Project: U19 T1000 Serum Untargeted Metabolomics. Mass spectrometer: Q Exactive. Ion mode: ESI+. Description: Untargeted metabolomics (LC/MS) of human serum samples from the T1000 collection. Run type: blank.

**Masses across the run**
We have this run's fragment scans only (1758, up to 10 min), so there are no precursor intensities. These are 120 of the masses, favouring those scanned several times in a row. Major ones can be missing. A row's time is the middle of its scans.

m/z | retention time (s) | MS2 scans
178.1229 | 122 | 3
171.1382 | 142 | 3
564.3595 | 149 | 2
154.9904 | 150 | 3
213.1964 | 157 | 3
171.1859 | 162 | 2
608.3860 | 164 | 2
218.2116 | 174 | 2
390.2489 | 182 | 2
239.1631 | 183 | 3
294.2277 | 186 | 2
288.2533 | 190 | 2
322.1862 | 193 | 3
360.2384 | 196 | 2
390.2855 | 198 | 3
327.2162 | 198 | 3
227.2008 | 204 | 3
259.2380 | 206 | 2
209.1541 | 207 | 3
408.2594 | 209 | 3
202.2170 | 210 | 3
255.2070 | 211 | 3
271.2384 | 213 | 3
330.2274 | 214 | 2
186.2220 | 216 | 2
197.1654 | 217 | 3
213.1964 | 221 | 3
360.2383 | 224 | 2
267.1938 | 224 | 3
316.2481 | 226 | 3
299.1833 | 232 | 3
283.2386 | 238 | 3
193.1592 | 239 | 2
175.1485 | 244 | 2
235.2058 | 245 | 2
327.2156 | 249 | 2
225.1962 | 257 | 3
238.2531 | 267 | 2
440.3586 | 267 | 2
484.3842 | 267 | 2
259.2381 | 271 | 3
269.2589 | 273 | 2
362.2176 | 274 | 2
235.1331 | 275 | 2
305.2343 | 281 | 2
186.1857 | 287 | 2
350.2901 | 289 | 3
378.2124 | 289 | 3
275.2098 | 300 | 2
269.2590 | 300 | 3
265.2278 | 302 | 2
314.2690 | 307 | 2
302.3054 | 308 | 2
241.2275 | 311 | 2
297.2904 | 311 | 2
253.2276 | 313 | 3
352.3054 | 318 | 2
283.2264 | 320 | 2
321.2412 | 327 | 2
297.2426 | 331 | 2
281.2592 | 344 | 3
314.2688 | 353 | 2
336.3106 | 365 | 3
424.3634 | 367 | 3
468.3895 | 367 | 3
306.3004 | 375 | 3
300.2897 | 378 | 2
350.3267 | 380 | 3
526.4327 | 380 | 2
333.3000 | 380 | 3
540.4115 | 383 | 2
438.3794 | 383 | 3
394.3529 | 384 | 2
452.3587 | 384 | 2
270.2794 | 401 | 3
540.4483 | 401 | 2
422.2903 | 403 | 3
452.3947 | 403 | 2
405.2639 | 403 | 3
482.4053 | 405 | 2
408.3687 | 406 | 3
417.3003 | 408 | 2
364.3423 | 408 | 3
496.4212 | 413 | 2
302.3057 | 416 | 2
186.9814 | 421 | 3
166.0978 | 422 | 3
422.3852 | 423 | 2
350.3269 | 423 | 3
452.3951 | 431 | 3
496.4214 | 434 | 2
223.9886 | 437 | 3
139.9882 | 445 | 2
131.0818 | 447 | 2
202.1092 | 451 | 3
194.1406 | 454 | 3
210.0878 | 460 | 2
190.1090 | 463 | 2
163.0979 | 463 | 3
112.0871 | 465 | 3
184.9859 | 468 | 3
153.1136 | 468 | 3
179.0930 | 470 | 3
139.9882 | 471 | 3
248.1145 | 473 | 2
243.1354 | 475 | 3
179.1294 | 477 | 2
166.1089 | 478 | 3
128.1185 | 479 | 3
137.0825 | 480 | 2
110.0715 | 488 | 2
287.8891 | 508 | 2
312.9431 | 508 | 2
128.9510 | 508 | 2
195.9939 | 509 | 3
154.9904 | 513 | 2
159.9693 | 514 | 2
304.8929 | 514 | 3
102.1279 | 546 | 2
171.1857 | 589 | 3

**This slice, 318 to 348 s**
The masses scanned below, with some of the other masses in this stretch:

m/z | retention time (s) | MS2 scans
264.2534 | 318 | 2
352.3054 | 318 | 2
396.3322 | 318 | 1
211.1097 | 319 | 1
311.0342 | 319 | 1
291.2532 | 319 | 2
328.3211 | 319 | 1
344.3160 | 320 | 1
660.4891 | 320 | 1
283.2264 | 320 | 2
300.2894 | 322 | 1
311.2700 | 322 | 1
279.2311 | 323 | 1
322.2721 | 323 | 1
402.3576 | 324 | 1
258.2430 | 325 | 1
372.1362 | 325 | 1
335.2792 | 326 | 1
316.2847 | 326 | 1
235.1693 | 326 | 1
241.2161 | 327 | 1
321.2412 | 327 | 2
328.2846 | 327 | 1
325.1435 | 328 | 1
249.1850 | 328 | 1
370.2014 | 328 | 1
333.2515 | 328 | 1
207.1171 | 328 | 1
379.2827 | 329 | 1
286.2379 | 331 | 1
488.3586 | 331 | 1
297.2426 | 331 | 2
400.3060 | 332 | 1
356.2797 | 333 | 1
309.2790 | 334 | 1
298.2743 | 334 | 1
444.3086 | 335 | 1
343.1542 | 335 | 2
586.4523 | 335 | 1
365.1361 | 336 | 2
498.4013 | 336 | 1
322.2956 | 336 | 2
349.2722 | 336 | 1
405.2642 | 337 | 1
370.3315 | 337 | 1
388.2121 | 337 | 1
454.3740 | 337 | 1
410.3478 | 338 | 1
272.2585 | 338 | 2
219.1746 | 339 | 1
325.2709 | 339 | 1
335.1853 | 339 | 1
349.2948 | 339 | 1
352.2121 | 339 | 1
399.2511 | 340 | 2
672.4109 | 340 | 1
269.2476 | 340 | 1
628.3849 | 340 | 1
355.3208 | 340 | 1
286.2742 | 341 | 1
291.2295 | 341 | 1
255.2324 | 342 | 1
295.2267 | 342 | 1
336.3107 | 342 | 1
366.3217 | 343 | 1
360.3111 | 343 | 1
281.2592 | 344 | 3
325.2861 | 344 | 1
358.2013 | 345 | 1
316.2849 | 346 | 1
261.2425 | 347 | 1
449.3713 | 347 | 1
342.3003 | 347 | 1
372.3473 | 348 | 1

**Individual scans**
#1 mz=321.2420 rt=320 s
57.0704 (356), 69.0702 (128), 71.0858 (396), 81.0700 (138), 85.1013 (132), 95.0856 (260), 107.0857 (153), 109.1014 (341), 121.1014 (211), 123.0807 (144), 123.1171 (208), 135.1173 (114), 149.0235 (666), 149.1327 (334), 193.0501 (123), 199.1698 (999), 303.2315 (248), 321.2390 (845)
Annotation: Tentative composition C18H34NaO3+. This scan alone may not settle the call.
Peaks:
  57.0704 C4H9+
  69.0702 C5H9+
  71.0858 C5H11+
  81.0700 C6H9+
  85.1013 C6H13+
  95.0856 C7H11+
  107.0857 C8H11+
  109.1014 C8H13+
  123.0807 C8H11O+
  135.1173 C10H15+
  149.1327 C11H17+
  199.1698 C12H23O2+
  303.2315 C18H32NaO2+
  321.2390 precursor

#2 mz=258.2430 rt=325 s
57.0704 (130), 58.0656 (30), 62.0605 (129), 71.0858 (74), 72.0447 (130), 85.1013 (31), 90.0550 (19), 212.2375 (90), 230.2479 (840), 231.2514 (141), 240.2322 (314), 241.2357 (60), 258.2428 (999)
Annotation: The ion is C15H32NO2+.
Peaks:
  57.0704 C4H9+
  62.0605 C2H8NO+
  71.0858 C5H11+
  72.0447 C3H6NO+
  212.2375 C14H30N+
  230.2479 C14H32NO+
  240.2322 C15H30NO+
  258.2428 precursor

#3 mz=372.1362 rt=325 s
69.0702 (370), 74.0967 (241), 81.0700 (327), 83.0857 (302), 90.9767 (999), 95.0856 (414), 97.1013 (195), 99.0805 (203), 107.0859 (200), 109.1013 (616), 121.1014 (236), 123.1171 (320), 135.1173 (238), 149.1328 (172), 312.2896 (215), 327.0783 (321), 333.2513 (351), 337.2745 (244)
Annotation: Mass differences fit C2H7N to 327.0783. Low-mass fragments fit 149.1328 C11H17+, 135.1173 C10H15+, 109.1013 C8H13+, 107.0859 C8H11+, 97.1013 C7H13+, 95.0856 C7H11+, 83.0857 C6H11+, 81.0700 C6H9+, 74.0967 C4H12N+, 69.0702 C5H9+.

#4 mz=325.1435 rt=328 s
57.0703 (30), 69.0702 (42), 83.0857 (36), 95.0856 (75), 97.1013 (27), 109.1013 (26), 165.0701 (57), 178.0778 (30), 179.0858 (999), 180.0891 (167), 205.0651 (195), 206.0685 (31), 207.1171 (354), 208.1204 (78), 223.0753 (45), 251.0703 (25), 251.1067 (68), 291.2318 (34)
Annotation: The ion is C20H21O4+.
Peaks:
  69.0702 C5H9+
  95.0856 C7H11+
  165.0701 C13H9+
  179.0858 C14H11+
  205.0651 C15H9O+
  207.1171 C16H15+
  223.0753 C15H11O2+
  251.1067 C17H15O2+

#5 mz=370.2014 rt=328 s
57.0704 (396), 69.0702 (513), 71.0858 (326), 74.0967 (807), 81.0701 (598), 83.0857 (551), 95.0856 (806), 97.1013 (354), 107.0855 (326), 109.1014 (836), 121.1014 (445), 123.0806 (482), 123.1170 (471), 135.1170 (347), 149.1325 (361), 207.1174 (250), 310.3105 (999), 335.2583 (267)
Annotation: The ion is C22H28NO4+.
Peaks:
  57.0704 C4H9+
  69.0702 C5H9+
  71.0858 C5H11+
  81.0701 C6H9+
  83.0857 C6H11+
  95.0856 C7H11+
  97.1013 C7H13+
  107.0855 C8H11+
  109.1014 C8H13+
  123.0806 C8H11O+
  135.1170 C10H15+
  149.1325 C11H17+
  207.1174 C16H15+

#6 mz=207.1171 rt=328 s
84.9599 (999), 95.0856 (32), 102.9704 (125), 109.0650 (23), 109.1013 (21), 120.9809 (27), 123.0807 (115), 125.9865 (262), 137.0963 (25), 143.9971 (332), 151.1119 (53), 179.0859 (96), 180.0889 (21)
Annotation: Tentative composition C16H15+. This spectrum alone may not be enough to confirm it. Some main peaks are unassigned, so the spectrum may be mixed.

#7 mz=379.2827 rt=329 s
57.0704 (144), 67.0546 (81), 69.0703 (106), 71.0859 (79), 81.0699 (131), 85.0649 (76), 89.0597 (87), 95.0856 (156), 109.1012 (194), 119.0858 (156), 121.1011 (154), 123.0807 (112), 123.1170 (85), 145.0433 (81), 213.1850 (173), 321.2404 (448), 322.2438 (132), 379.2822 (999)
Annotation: Low-mass fragments fit 119.0858 C9H11+, 109.1012 C8H13+, 95.0856 C7H11+, 89.0597 C4H9O2+, 81.0699 C6H9+, 71.0859 C5H11+, 69.0703 C5H9+, 67.0546 C5H7+, 57.0704 C4H9+. Commonly read as 89.0597 (polyethylene glycol unit), though other structures fit.

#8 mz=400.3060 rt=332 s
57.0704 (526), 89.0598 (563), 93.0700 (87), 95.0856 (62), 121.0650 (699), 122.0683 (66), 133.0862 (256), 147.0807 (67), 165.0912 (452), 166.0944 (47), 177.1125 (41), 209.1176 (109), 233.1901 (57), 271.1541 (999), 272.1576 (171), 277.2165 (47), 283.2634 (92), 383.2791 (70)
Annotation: [M+NH4]+ of C22H38O5, probably Triton X-45(n=4), CC(C)(C)CC(C)(C)c1ccc(OCCOCCOCCOCCO)cc1. Class: Benzene and substituted derivatives.
Candidates for C22H38O5 [M+NH4]+, with the chance of each:
  0.78 Triton X-45(n=4), CC(C)(C)CC(C)(C)c1ccc(OCCOCCOCCOCCO)cc1
  0.22 something else
Peaks:
  57.0704 C4H9+ (*C(C)(C)C)
  93.0700 C7H9+
  95.0856 C7H11+
  121.0650 C8H9O+
  147.0807 C10H11O+
  165.0912 C10H13O2+
  209.1176 C12H17O3+
  271.1541 C14H23O5+ (*c1ccc(OCCOCCOCCOCCO)cc1)
  283.2634 C18H35O2+
  383.2791 C22H39O5+

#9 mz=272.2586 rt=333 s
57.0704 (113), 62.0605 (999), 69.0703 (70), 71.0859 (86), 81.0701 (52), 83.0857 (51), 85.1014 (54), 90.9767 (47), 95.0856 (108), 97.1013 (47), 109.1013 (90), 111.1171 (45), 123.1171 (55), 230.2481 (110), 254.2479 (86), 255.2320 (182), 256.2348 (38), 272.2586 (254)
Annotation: Level 3: NAE 14:0 | C16H33NO2 | [M+H]+.
Peaks:
  57.0704 C4H9+
  62.0605 C2H8NO+
  69.0703 C5H9+
  71.0859 C5H11+
  81.0701 C6H9+
  83.0857 C6H11+
  85.1014 C6H13+
  95.0856 C7H11+
  97.1013 C7H13+
  109.1013 C8H13+
  111.1171 C8H15+
  230.2481 C14H32NO+
  254.2479 C16H32NO+
  255.2320 C16H31O2+
  272.2586 precursor

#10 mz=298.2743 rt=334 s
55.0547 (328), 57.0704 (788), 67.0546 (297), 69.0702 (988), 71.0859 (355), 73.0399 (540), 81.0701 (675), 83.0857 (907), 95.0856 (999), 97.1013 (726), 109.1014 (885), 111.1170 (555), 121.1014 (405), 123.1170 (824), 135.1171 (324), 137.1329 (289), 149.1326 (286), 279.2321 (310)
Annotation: The ion is C18H36NO2+.
Peaks:
  55.0547 C4H7+
  57.0704 C4H9+
  67.0546 C5H7+
  69.0702 C5H9+
  71.0859 C5H11+
  81.0701 C6H9+
  83.0857 C6H11+
  95.0856 C7H11+
  97.1013 C7H13+
  109.1014 C8H13+
  111.1170 C8H15+
  135.1171 C10H15+
  137.1329 C10H17+
  149.1326 C11H17+

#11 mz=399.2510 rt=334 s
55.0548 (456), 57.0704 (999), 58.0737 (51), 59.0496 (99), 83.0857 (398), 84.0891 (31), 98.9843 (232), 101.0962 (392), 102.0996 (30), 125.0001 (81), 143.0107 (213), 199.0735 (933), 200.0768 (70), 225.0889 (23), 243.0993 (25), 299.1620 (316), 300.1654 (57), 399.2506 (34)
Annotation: The ion is C18H40O7P+. Class: Organic phosphoric acids and derivatives.
Peaks:
  55.0548 C4H7+
  57.0704 C4H9+
  59.0496 C3H7O+
  83.0857 C6H11+
  98.9843 H4O4P+
  101.0962 C6H13O+
  125.0001 C2H6O4P+
  143.0107 C2H8O5P+
  199.0735 C6H16O5P+
  299.1620 C12H28O6P+
  399.2506 precursor

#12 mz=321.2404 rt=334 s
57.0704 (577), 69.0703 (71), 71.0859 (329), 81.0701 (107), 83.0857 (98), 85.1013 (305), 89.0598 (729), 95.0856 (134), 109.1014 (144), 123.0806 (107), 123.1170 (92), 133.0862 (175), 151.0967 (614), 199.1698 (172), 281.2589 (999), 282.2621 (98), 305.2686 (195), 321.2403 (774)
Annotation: Tentative composition C18H34NaO3+. This spectrum alone may not be enough to confirm it.
Peaks:
  57.0704 C4H9+
  69.0703 C5H9+
  71.0859 C5H11+
  81.0701 C6H9+
  83.0857 C6H11+
  85.1013 C6H13+
  95.0856 C7H11+
  109.1014 C8H13+
  123.0806 C8H11O+
  199.1698 C12H23O2+
  321.2403 precursor

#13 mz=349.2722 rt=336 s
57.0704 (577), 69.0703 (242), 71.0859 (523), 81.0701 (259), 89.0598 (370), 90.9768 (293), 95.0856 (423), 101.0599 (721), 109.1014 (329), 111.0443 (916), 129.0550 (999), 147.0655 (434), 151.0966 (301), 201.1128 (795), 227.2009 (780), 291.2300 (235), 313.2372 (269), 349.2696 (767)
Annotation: Low-mass fragments fit 109.1014 C8H13+, 95.0856 C7H11+, 89.0598 C4H9O2+, 81.0701 C6H9+, 71.0859 C5H11+, 69.0703 C5H9+, 57.0704 C4H9+. Commonly read as 89.0598 (polyethylene glycol unit), though other structures fit.

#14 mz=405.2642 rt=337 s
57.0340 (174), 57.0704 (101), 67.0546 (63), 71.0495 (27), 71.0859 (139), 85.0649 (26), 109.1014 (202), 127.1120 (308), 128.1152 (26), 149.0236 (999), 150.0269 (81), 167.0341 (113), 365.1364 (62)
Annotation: Elutes with scan 8, and the two masses fit one molecule, C22H38O5, as [M+NH4]+ there and [M+Na]+ here. Without that clue: Likely formula C24H36O5 ([M+H]+, ion C24H37O5+).
Peaks:
  57.0340 C3H5O+
  57.0704 C4H9+
  67.0546 C5H7+
  71.0859 C5H11+
  109.1014 C8H13+
  127.1120 C8H15O+
  149.0236 C8H5O3+
  167.0341 C8H7O4+

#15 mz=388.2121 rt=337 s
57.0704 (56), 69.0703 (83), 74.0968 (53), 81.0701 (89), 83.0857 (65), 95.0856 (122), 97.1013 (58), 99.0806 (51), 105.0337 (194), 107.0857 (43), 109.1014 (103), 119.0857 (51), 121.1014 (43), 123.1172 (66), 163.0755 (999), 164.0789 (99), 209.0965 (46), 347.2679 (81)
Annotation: The ion is C22H30NO5+.
Peaks:
  57.0704 C4H9+
  69.0703 C5H9+
  81.0701 C6H9+
  83.0857 C6H11+
  95.0856 C7H11+
  97.1013 C7H13+
  99.0806 C6H11O+
  105.0337 C7H5O+
  107.0857 C8H11+
  109.1014 C8H13+
  119.0857 C9H11+
  163.0755 C10H11O2+
  209.0965 C15H13O+

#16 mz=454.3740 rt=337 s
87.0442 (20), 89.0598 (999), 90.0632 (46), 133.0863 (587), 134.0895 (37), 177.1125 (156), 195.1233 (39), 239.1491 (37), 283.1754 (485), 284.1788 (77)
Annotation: Likely formula C23H48O7 ([M+NH4]+, ion C23H52NO7+).
Candidates for C23H48O7 [M+NH4]+, with the chance of each:
  0.13 CCCCCCCCCCCOCCOCCOCCOCCOCCOCCO
  0.11 CCCCCCCCCC(C)OCCOCCOCCOCCOCCOCCO (in silico)
  0.03 CCCCCCC(CCCC)OCCOCCOCCOCCOCCOCCO
  0.03 CCCCCCCCC(CC)OCCOCCOCCOCCOCCOCCO (in silico)
  0.70 something else
Peaks:
  89.0598 C4H9O2+
  133.0863 C6H13O3+
  177.1125 C8H17O4+
  283.1754 C12H27O7+

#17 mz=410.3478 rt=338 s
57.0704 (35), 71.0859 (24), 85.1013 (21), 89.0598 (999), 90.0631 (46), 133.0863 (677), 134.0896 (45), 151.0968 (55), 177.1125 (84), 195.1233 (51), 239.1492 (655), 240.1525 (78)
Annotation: Likely formula C21H44O6 ([M+NH4]+, ion C21H48NO6+).
Candidates for C21H44O6 [M+NH4]+, with the chance of each:
  0.43 2-[2-[2-[2-(2-undecoxyethoxy)ethoxy]ethoxy]ethoxy]ethanol, CCCCCCCCCCCOCCOCCOCCOCCOCCO
  0.19 CCCCCCCCCC(C)OCCOCCOCCOCCOCCO
  0.06 CCCCCCCCC(CC)OCCOCCOCCOCCOCCO
  0.32 something else
Peaks:
  151.0968 C6H15O4+
  195.1233 C8H19O5+
  239.1492 C10H23O6+

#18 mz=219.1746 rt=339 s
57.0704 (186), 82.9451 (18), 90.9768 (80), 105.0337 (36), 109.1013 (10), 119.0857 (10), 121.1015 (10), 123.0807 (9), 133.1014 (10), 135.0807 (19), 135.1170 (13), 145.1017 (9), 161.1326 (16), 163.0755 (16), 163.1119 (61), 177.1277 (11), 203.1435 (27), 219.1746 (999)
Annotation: Likely formula C15H22O ([M+H]+, ion C15H23O+).
Candidates, with the chance of each:
  0.20 3,5-Di-tert-butylbenzaldehyde, CC(C)(C)c1cc(C=O)cc(C(C)(C)C)c1 as [M+H]+
  0.05 3,5-Di-tert-butyl-4-hydroxybenzyl alcohol, CC(C)(C)c1cc(CO)cc(C(C)(C)C)c1O as [M+H-H2O]+
  0.75 something else
Peaks:
  57.0704 C4H9+
  105.0337 C7H5O+
  109.1013 C8H13+
  119.0857 C9H11+
  123.0807 C8H11O+
  133.1014 C10H13+
  135.0807 C9H11O+
  135.1170 C10H15+
  145.1017 C11H13+
  161.1326 C12H17+
  163.1119 C11H15O+
  177.1277 C12H17O+
  203.1435 C14H19O+
  219.1746 precursor

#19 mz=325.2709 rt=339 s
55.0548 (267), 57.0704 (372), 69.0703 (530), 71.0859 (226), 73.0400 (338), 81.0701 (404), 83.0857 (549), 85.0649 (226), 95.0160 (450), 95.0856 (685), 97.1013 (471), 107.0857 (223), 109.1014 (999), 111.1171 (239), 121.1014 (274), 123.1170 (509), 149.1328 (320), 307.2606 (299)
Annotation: Mass differences fit H2O to 307.2606. Low-mass fragments fit 111.1171 C8H15+, 109.1014 C8H13+, 107.0857 C8H11+, 97.1013 C7H13+, 95.0856 C7H11+, 83.0857 C6H11+, 81.0701 C6H9+, 73.0400 C2H5N2O+, 71.0859 C5H11+, 69.0703 C5H9+, 57.0704 C4H9+, 55.0548 C4H7+.

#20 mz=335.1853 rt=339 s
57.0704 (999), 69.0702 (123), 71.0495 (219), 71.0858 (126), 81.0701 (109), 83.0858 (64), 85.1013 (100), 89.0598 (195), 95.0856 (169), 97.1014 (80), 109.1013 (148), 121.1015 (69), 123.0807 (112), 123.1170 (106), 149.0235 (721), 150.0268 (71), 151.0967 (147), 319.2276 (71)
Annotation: Tentative composition C19H27O5+.
Peaks:
  57.0704 C4H9+
  69.0702 C5H9+
  71.0495 C4H7O+
  71.0858 C5H11+
  81.0701 C6H9+
  83.0858 C6H11+
  85.1013 C6H13+
  95.0856 C7H11+
  97.1014 C7H13+
  109.1013 C8H13+
  123.0807 C8H11O+
  149.0235 C8H5O3+
  151.0967 C6H15O4+

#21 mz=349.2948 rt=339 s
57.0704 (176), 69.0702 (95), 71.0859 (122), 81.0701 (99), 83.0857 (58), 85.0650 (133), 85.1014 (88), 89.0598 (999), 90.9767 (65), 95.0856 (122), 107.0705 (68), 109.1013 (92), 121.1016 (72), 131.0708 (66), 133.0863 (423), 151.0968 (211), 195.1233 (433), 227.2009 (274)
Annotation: Tentatively 2-[2-[2-(2-undecoxyethoxy)ethoxy]ethoxy]ethanol, CCCCCCCCCCCOCCOCCOCCOCCO or a related isomer (C19H40O5, [M+H]+).
Peaks:
  57.0704 C4H9+
  69.0702 C5H9+
  71.0859 C5H11+
  81.0701 C6H9+
  83.0857 C6H11+
  85.0650 C5H9O+
  85.1014 C6H13+
  95.0856 C7H11+
  107.0705 C4H11O3+
  109.1013 C8H13+
  131.0708 C6H11O3+
  151.0968 C6H15O4+
  195.1233 C8H19O5+

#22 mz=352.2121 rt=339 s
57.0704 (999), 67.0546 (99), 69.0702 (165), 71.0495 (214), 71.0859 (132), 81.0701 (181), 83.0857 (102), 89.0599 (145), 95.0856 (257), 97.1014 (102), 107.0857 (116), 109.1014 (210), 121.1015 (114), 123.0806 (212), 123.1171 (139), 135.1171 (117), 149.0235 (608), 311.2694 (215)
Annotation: The ion is C19H30NO5+.
Peaks:
  57.0704 C4H9+
  67.0546 C5H7+
  69.0702 C5H9+
  71.0495 C4H7O+
  71.0859 C5H11+
  81.0701 C6H9+
  83.0857 C6H11+
  95.0856 C7H11+
  97.1014 C7H13+
  107.0857 C8H11+
  109.1014 C8H13+
  123.0806 C8H11O+
  135.1171 C10H15+
  149.0235 C8H5O3+

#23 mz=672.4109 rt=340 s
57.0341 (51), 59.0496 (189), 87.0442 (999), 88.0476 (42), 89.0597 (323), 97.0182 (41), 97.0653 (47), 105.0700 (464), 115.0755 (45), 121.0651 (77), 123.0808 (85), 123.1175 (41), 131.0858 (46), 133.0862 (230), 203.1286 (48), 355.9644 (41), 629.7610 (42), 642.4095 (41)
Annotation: Tentative composition C33H63KNO10+. This ion alone may not settle the call.
Peaks:
  57.0341 C3H5O+
  59.0496 C3H7O+
  87.0442 C4H7O2+
  89.0597 C4H9O2+
  97.0653 C6H9O+
  105.0700 C8H9+
  115.0755 C6H11O2+
  121.0651 C8H9O+
  123.0808 C8H11O+
  131.0858 C10H11+
  133.0862 C6H13O3+
  203.1286 C10H19O4+

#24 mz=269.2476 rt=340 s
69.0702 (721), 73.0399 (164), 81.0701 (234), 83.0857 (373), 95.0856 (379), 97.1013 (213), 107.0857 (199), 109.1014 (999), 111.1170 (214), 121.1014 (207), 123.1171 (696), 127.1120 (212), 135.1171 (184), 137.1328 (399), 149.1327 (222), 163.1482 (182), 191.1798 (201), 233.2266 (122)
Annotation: The ion is C17H33O2+.
Peaks:
  69.0702 C5H9+
  81.0701 C6H9+
  83.0857 C6H11+
  95.0856 C7H11+
  97.1013 C7H13+
  107.0857 C8H11+
  109.1014 C8H13+
  111.1170 C8H15+
  127.1120 C8H15O+
  135.1171 C10H15+
  137.1328 C10H17+
  191.1798 C14H23+
  233.2266 C17H29+

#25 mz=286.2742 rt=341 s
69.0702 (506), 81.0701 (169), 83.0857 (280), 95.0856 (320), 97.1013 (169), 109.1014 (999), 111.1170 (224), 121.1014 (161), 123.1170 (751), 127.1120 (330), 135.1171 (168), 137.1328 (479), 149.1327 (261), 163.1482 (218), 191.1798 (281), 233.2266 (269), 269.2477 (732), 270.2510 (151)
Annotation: Likely formula C17H32O2 ([M+NH4]+, ion C17H36NO2+).
Peaks:
  69.0702 C5H9+
  81.0701 C6H9+
  83.0857 C6H11+
  95.0856 C7H11+
  97.1013 C7H13+
  109.1014 C8H13+
  111.1170 C8H15+
  127.1120 C8H15O+
  135.1171 C10H15+
  137.1328 C10H17+
  149.1327 C11H17+
  191.1798 C14H23+
  233.2266 C17H29+
  269.2477 C17H33O2+

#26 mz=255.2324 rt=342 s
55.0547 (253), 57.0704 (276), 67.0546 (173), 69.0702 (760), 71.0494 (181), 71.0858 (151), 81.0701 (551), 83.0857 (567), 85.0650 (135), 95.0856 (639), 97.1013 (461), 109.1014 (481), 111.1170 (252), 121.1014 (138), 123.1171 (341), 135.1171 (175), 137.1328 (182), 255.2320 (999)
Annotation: Comes out with scan 9, and together they fit one molecule, C16H33NO2, as [M+H]+ there and [M+H-NH3]+ here. That would make the ion C16H31O2+.
Peaks:
  55.0547 C4H7+
  57.0704 C4H9+
  67.0546 C5H7+
  69.0702 C5H9+
  71.0494 C4H7O+
  71.0858 C5H11+
  81.0701 C6H9+
  83.0857 C6H11+
  85.0650 C5H9O+
  95.0856 C7H11+
  97.1013 C7H13+
  109.1014 C8H13+
  111.1170 C8H15+
  135.1171 C10H15+
  137.1328 C10H17+
  255.2320 precursor

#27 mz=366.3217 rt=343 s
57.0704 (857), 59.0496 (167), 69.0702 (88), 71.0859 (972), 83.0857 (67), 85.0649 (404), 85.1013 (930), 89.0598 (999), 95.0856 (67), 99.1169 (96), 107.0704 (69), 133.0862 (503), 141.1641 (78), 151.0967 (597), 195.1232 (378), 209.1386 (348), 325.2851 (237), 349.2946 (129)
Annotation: Elutes with scan 21, and the two masses fit one molecule, C19H40O5, as [M+H]+ there and [M+NH4]+ here. So this ion is probably C19H44NO5+.
Peaks:
  57.0704 C4H9+
  59.0496 C3H7O+
  69.0702 C5H9+
  71.0859 C5H11+
  83.0857 C6H11+
  85.0649 C5H9O+
  85.1013 C6H13+
  95.0856 C7H11+
  99.1169 C7H15+
  107.0704 C4H11O3+
  141.1641 C10H21+
  151.0967 C6H15O4+
  195.1232 C8H19O5+
  209.1386 C9H21O5+
  349.2946 C19H41O5+

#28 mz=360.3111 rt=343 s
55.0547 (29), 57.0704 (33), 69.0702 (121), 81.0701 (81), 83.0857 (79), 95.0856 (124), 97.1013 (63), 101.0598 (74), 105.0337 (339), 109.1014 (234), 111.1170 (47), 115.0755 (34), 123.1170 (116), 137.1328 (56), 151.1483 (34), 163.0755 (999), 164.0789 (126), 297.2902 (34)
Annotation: Likely formula C20H38O4 ([M+NH4]+, ion C20H42NO4+).

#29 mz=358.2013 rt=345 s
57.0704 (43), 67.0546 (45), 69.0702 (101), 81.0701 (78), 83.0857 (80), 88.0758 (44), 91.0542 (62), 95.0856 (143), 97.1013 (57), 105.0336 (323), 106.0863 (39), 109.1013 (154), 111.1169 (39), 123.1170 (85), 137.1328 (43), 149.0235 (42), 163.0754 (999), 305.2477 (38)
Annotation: The ion is C21H28NO4+.
Peaks:
  57.0704 C4H9+
  67.0546 C5H7+
  69.0702 C5H9+
  81.0701 C6H9+
  83.0857 C6H11+
  91.0542 C7H7+
  95.0856 C7H11+
  97.1013 C7H13+
  105.0336 C7H5O+
  109.1013 C8H13+
  137.1328 C10H17+
  149.0235 C8H5O3+
  163.0754 C10H11O2+

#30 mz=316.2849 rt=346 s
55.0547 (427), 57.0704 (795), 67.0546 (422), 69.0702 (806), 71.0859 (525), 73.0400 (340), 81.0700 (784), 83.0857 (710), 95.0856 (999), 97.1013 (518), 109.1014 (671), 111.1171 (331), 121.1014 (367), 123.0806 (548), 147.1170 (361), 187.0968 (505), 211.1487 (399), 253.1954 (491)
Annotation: The ion is C18H38NO3+.
Peaks:
  55.0547 C4H7+
  57.0704 C4H9+
  67.0546 C5H7+
  69.0702 C5H9+
  71.0859 C5H11+
  81.0700 C6H9+
  83.0857 C6H11+
  95.0856 C7H11+
  97.1013 C7H13+
  109.1014 C8H13+
  111.1171 C8H15+
  123.0806 C8H11O+
  147.1170 C11H15+

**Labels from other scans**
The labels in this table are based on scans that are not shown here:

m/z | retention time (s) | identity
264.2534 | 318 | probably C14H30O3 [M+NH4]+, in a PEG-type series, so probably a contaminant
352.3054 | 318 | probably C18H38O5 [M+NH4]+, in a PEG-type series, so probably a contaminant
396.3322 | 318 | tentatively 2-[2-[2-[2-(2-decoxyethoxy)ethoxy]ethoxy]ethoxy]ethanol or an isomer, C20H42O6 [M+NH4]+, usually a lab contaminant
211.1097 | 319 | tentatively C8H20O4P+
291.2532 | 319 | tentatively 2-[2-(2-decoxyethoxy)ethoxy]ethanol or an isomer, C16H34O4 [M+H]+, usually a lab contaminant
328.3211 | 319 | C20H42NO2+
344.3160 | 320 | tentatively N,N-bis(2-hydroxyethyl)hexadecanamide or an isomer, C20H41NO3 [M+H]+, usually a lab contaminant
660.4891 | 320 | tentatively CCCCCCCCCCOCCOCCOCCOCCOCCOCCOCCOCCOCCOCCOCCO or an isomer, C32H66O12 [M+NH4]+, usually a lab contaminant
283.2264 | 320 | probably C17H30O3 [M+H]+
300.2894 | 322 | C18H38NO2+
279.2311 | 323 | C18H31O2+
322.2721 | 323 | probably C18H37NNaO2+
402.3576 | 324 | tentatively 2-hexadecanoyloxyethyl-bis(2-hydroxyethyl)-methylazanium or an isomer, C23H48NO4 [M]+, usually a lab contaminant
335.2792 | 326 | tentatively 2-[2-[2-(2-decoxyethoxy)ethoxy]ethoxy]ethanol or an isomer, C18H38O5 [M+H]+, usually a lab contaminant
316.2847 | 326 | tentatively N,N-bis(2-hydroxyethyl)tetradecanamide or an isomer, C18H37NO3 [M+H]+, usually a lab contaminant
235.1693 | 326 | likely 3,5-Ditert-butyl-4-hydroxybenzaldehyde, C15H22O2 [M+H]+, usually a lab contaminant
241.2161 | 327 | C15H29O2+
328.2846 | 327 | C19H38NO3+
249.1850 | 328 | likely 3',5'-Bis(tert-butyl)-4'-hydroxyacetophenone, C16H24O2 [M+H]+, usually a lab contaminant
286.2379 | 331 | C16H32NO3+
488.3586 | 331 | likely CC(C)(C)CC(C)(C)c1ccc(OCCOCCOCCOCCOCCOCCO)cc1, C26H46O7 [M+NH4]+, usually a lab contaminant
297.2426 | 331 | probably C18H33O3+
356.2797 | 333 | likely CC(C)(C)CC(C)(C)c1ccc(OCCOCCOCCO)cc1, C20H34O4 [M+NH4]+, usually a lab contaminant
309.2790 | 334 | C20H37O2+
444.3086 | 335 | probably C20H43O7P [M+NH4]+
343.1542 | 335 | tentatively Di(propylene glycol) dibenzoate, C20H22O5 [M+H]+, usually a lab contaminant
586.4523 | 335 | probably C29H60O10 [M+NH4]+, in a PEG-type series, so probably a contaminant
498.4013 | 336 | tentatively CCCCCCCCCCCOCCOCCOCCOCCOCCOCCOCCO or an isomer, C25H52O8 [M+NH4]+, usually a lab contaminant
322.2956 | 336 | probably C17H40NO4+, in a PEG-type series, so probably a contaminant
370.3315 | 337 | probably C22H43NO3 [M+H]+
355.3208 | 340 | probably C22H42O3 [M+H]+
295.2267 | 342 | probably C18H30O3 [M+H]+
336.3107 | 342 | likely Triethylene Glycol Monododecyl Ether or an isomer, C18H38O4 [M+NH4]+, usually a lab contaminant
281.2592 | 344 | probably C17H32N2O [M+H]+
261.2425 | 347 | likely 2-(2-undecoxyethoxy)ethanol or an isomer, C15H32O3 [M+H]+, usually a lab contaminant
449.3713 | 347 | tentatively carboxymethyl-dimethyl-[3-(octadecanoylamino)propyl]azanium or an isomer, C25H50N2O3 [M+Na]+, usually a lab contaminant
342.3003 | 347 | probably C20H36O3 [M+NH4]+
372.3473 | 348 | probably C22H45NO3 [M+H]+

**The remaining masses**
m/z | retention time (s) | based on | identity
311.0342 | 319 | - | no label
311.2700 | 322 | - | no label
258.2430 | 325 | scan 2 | C15H32NO2+
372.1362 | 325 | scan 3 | no label
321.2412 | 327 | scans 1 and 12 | tentatively C18H34NaO3+
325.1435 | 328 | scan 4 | C20H21O4+
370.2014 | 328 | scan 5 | C22H28NO4+
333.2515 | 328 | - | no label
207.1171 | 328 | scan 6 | tentatively C16H15+ (the spectrum may be mixed)
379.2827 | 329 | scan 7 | no label
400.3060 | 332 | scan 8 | likely Triton X-45(n=4), C22H38O5 [M+NH4]+, usually a lab contaminant
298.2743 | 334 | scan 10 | C18H36NO2+
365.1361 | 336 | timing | probably [M+Na]+ of the molecule that gives 343.1542 (tentatively Di(propylene glycol) dibenzoate), usually a lab contaminant
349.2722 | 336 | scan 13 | no label
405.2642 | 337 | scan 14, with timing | probably C24H36O5 [M+H]+, though it may just be [M+Na]+ of the molecule that gives 400.3060 (likely Triton X-45(n=4)), usually a lab contaminant
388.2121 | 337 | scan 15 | C22H30NO5+
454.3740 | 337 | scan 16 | probably C23H48O7 [M+NH4]+, in a PEG-type series, so probably a contaminant
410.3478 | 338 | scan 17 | probably C21H44O6 [M+NH4]+, in a PEG-type series, so probably a contaminant
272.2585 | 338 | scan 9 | NAE 14:0, C16H33NO2 [M+H]+
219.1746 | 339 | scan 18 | probably C15H22O [M+H]+
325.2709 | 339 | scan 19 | no label
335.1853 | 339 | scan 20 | tentatively C19H27O5+
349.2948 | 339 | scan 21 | tentatively 2-[2-[2-(2-undecoxyethoxy)ethoxy]ethoxy]ethanol or an isomer, C19H40O5 [M+H]+, usually a lab contaminant
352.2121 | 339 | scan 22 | C19H30NO5+
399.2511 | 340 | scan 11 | C18H40O7P+
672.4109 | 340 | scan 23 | tentatively C33H63KNO10+
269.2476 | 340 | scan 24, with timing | probably [M+H]+ of the molecule that gives 286.2742 (C17H32O2)
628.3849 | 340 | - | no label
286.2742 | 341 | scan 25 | probably C17H32O2 [M+NH4]+
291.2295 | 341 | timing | probably [M+Na]+ of the molecule that gives 286.2742 (C17H32O2)
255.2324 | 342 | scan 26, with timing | probably [M+H-NH3]+ of the molecule that gives 272.2585 (NAE 14:0)
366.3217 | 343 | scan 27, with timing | probably [M+NH4]+ of the molecule that gives 349.2948 (C19H40O5), usually a lab contaminant
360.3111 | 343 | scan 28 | probably C20H38O4 [M+NH4]+
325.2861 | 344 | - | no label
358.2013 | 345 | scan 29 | C21H28NO4+
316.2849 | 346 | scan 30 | C18H38NO3+

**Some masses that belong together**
- At 335 s, 2 masses probably come from one molecule, tentatively Di(propylene glycol) dibenzoate (C20H22O5), usually a lab contaminant: 343.1542 [M+H]+ and 365.1361 [M+Na]+.
- At 338 s, 2 masses probably come from one molecule, NAE 14:0 (C16H33NO2): 272.2585 [M+H]+ and 255.2324 [M+H-NH3]+.
- At 339 s, 2 masses probably come from one molecule, tentatively 2-[2-[2-(2-undecoxyethoxy)ethoxy]ethoxy]ethanol or an isomer (C19H40O5), usually a lab contaminant: 349.2948 [M+H]+ and 366.3217 [M+NH4]+.
- At 341 s, 3 masses probably come from one molecule, C17H32O2: 286.2742 [M+NH4]+, 269.2476 [M+H]+ and 291.2295 [M+Na]+.